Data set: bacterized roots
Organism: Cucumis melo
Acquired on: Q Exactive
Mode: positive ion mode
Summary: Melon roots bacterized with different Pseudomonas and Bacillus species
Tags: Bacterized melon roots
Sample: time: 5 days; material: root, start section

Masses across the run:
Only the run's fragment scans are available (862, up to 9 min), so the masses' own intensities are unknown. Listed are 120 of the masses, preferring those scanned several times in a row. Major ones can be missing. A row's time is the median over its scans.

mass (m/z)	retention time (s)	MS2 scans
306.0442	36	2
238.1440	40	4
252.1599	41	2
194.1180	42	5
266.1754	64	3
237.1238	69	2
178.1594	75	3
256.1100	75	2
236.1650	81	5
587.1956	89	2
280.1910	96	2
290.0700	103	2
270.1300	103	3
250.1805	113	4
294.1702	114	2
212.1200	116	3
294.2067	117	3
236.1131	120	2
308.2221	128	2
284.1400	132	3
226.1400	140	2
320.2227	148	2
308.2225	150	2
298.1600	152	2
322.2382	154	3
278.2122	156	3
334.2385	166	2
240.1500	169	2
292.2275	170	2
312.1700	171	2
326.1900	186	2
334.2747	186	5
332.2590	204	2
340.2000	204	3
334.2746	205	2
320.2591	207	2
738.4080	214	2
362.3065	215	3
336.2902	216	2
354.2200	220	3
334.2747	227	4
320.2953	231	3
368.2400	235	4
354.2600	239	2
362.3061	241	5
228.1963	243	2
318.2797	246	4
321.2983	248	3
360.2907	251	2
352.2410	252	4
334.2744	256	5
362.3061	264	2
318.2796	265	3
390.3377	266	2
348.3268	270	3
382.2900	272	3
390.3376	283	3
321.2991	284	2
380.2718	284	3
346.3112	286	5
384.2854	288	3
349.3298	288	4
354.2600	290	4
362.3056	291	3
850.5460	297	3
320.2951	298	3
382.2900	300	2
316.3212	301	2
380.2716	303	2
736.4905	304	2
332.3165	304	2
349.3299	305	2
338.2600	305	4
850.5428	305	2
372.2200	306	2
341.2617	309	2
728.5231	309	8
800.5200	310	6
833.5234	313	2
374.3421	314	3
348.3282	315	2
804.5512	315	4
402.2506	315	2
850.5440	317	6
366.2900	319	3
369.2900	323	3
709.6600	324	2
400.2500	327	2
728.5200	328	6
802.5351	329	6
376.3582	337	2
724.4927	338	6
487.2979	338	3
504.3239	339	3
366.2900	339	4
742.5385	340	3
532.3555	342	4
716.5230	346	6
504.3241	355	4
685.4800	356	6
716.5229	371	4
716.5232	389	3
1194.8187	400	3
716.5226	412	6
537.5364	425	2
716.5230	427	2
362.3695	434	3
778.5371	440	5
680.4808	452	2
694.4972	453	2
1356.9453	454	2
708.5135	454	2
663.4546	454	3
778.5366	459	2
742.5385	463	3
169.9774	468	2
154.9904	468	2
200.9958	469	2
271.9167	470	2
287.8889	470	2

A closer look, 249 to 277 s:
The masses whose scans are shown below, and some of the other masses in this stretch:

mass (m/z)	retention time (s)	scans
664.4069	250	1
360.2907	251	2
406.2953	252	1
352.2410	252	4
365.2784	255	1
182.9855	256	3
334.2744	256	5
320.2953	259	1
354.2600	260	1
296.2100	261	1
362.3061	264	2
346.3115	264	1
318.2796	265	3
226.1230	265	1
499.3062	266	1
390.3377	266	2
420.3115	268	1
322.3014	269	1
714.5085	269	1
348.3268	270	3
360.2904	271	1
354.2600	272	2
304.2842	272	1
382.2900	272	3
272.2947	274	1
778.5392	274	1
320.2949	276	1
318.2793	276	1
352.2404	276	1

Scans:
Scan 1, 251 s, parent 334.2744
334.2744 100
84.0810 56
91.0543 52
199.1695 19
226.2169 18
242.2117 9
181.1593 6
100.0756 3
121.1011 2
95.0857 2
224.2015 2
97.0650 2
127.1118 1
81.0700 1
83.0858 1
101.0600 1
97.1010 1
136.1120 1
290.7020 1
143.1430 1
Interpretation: Composition C21H36NO2+; not identified further.
Assigned peaks: 334.2744 = precursor; 242.2117 = C14H28NO2+ (loss of C7H8); 226.2169 = C14H28NO+; 199.1695 = C12H23O2+; 181.1593 = C12H21O+; 100.0756 = C5H10NO+; 91.0543 = C7H7+; 84.0810 = C5H10N+

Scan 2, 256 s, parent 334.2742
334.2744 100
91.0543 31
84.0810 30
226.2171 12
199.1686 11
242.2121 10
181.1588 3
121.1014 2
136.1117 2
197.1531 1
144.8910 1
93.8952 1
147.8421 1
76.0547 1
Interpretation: Likely formula C21H36NO2 ([M]+, ion C21H36NO2+). Class: Benzene and substituted derivatives.
Assigned peaks: 334.2744 = precursor; 242.2121 = C14H28NO2+ (loss of C7H8); 226.2171 = C14H28NO+; 199.1686 = C12H23O2+; 197.1531 = C12H21O2+; 181.1588 = C12H21O+; 136.1117 = C9H14N+; 121.1014 = C9H13+; 91.0543 = C7H7+; 84.0810 = C5H10N+

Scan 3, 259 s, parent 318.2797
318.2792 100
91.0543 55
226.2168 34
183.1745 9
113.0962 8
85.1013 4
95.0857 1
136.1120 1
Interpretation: Composition C21H36NO+; not identified further. Class: Benzene and substituted derivatives.
Assigned peaks: 318.2792 = precursor; 226.2168 = C14H28NO+ (loss of C7H8); 183.1745 = C12H23O+; 113.0962 = C7H13O+; 91.0543 = C7H7+; 85.1013 = C6H13+

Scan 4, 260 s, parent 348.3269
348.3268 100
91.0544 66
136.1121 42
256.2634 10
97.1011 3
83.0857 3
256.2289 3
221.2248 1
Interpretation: Composition C23H42NO+; not identified further.
Assigned peaks: 348.3268 = precursor; 256.2634 = C16H34NO+ (loss of C7H8); 136.1121 = C9H14N+; 97.1011 = C7H13+; 91.0544 = C7H7+; 83.0857 = C6H11+

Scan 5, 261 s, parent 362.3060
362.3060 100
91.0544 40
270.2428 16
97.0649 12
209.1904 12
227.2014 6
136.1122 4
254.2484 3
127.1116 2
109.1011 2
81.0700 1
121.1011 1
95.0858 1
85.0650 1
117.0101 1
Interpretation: Composition C23H40NO2+; not identified further. Class: Benzene and substituted derivatives.
Assigned peaks: 362.3060 = precursor; 270.2428 = C16H32NO2+ (loss of C7H8); 254.2484 = C16H32NO+; 227.2014 = C14H27O2+; 209.1904 = C14H25O+; 136.1122 = C9H14N+; 127.1116 = C8H15O+; 109.1011 = C8H13+; 97.0649 = C6H9O+; 91.0544 = C7H7+

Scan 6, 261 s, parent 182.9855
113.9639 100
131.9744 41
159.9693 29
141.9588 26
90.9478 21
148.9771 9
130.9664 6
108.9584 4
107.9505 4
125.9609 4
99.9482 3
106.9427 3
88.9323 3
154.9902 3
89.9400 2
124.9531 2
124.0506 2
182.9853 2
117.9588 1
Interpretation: Reads as inorganic or metal-containing ion.

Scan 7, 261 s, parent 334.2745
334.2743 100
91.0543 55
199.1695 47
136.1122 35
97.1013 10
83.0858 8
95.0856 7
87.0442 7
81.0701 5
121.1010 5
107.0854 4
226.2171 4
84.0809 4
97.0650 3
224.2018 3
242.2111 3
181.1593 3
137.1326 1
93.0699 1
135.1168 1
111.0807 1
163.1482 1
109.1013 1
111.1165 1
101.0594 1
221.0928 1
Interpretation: Composition C21H36NO2+; not identified further. Class: Benzene and substituted derivatives.
Assigned peaks: 334.2743 = precursor; 242.2111 = C14H28NO2+ (loss of C7H8); 226.2171 = C14H28NO+; 224.2018 = C14H26NO+; 199.1695 = C12H23O2+; 181.1593 = C12H21O+; 136.1122 = C9H14N+; 121.1010 = C9H13+; 107.0854 = C8H11+; 97.1013 = C7H13+; 97.0650 = C6H9O+; 95.0856 = C7H11+; 91.0543 = C7H7+; 87.0442 = C4H7O2+; 84.0809 = C5H10N+; 83.0858 = C6H11+; 81.0701 = C6H9+

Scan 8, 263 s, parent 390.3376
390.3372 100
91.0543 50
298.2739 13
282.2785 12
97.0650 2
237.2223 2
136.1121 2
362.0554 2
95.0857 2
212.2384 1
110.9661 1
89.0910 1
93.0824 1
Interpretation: Likely formula C25H44NO2 ([M]+, ion C25H44NO2+).
Assigned peaks: 390.3372 = precursor; 298.2739 = C18H36NO2+ (loss of C7H8); 282.2785 = C18H36NO+; 91.0543 = C7H7+

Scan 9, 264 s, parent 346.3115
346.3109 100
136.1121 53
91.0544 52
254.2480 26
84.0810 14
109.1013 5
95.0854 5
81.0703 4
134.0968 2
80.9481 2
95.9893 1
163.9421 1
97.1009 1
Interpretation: Composition C23H40NO+; not identified further. Class: Benzene and substituted derivatives.
Assigned peaks: 346.3109 = precursor; 254.2480 = C16H32NO+ (loss of C7H8); 136.1121 = C9H14N+; 134.0968 = C9H12N+; 109.1013 = C8H13+; 95.0854 = C7H11+; 91.0544 = C7H7+; 84.0810 = C5H10N+; 81.0703 = C6H9+

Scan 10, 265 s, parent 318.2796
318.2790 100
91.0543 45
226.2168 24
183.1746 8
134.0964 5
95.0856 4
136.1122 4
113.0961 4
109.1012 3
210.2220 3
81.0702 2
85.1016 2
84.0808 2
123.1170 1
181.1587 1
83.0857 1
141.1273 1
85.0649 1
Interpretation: Composition C21H36NO+; not identified further. Class: Benzene and substituted derivatives.
Assigned peaks: 318.2790 = precursor; 226.2168 = C14H28NO+ (loss of C7H8); 210.2220 = C14H28N+; 183.1746 = C12H23O+; 136.1122 = C9H14N+; 134.0964 = C9H12N+; 113.0961 = C7H13O+; 109.1012 = C8H13+; 95.0856 = C7H11+; 91.0543 = C7H7+; 85.1016 = C6H13+; 81.0702 = C6H9+

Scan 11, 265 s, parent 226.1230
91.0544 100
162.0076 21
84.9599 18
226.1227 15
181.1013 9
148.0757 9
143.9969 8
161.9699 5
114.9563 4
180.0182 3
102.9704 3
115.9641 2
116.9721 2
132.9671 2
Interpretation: Tentative composition C15H16NO+.
Assigned peaks: 226.1227 = precursor; 181.1013 = C14H13+ (loss of CH3NO); 148.0757 = C9H10NO+ (loss of C6H6); 91.0544 = C7H7+

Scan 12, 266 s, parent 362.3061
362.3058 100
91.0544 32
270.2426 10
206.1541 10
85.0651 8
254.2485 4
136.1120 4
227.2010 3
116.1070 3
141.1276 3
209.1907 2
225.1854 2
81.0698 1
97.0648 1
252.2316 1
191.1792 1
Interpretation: Composition C23H40NO2+; not identified further. Class: Benzene and substituted derivatives.
Assigned peaks: 362.3058 = precursor; 270.2426 = C16H32NO2+ (loss of C7H8); 254.2485 = C16H32NO+; 227.2010 = C14H27O2+; 225.1854 = C14H25O2+; 209.1907 = C14H25O+; 206.1541 = C13H20NO+; 141.1276 = C9H17O+; 136.1120 = C9H14N+; 116.1070 = C6H14NO+; 91.0544 = C7H7+; 85.0651 = C5H9O+; 81.0698 = C6H9+

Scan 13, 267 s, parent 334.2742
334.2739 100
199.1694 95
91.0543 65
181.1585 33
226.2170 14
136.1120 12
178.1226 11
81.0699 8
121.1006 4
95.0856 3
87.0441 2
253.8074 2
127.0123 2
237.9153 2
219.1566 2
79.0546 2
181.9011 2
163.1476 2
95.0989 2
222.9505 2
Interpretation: Composition C21H36NO2+; not identified further. Class: Benzene and substituted derivatives.
Assigned peaks: 334.2739 = precursor; 226.2170 = C14H28NO+; 199.1694 = C12H23O2+; 181.1585 = C12H21O+; 178.1226 = C11H16NO+; 136.1120 = C9H14N+; 121.1006 = C9H13+; 91.0543 = C7H7+; 81.0699 = C6H9+

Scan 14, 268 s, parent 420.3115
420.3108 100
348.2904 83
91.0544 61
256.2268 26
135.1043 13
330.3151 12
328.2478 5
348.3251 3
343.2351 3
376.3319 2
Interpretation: Composition C25H42NO4+; not identified further.
Assigned peaks: 420.3108 = precursor; 348.2904 = C22H38NO2+ (loss of C3H4O2); 330.3151 = C23H40N+ (loss of C2H2O4); 328.2478 = C18H34NO4+ (loss of C7H8); 256.2268 = C15H30NO2+; 135.1043 = C9H13N+•; 91.0544 = C7H7+

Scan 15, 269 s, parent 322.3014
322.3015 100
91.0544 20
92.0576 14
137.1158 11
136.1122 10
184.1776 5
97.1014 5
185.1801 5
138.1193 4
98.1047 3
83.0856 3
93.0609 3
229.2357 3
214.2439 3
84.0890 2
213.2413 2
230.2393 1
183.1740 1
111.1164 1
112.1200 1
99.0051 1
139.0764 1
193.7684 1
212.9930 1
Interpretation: Small ions: 97.1014 C7H13+, 91.0544 C7H7+, 83.0856 C6H11+.

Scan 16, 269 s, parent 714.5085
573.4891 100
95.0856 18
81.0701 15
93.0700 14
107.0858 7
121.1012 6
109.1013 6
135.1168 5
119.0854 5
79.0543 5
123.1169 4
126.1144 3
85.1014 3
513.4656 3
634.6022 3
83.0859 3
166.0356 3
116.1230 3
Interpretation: [M+H]+ of PE 34:3, C39H72NO8P (rule-based lipid annotation). Sum composition; the individual chains are not resolved.
Assigned peaks: 573.4891 = C37H65O4+; 135.1168 = C10H15+; 123.1169 = C9H15+; 121.1012 = C9H13+; 119.0854 = C9H11+; 109.1013 = C8H13+; 107.0858 = C8H11+; 95.0856 = C7H11+; 93.0700 = C7H9+; 81.0701 = C6H9+; 79.0543 = C6H7+

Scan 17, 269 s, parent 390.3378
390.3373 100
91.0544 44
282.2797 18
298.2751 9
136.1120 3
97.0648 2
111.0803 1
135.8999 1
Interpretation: Composition C25H44NO2+; not identified further.
Assigned peaks: 390.3373 = precursor; 298.2751 = C18H36NO2+ (loss of C7H8); 282.2797 = C18H36NO+; 136.1120 = C9H14N+; 91.0544 = C7H7+
Chance of each structure for C25H44NO2 [M]+: 0.16 benzyl-bis(2-hydroxyethyl)-[(E)-tetradec-1-enyl]azanium, CCCCCCCCCCCCC=C[N+](CCO)(CCO)Cc1ccccc1; 0.14 C[N+](C)(CCCCCCCCCCCCCCCC(=O)O)Cc1ccccc1 (in silico); 0.70 not listed

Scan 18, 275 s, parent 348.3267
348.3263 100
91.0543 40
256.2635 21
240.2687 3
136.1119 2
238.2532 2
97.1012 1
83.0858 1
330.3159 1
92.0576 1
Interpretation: Composition C23H42NO+; not identified further.
Assigned peaks: 348.3263 = precursor; 256.2635 = C16H34NO+ (loss of C7H8); 240.2687 = C16H34N+; 238.2532 = C16H32N+; 136.1119 = C9H14N+; 91.0543 = C7H7+

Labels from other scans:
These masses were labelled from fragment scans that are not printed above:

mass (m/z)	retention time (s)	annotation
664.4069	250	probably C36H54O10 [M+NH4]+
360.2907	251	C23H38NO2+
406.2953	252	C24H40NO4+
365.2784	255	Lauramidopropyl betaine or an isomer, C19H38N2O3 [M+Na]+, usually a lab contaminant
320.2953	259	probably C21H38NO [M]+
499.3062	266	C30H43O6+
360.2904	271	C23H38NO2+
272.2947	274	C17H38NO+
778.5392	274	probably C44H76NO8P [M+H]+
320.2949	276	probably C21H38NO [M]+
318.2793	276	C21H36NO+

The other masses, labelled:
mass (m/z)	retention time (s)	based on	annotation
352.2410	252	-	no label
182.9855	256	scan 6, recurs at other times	probably an inorganic or metal-containing ion (perhaps background, or a peak's tail)
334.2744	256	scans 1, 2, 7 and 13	probably C21H36NO2 [M]+
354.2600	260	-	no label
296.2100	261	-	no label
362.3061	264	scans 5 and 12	C23H40NO2+
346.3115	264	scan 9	C23H40NO+
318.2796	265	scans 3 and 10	C21H36NO+
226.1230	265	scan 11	tentatively C15H16NO+
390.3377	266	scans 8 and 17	probably C25H44NO2 [M]+
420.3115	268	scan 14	C25H42NO4+
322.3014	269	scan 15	no label
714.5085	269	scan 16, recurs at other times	PE 34:3, C39H72NO8P [M+H]+ (perhaps background, or a peak's tail)
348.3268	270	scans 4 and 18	C23H42NO+
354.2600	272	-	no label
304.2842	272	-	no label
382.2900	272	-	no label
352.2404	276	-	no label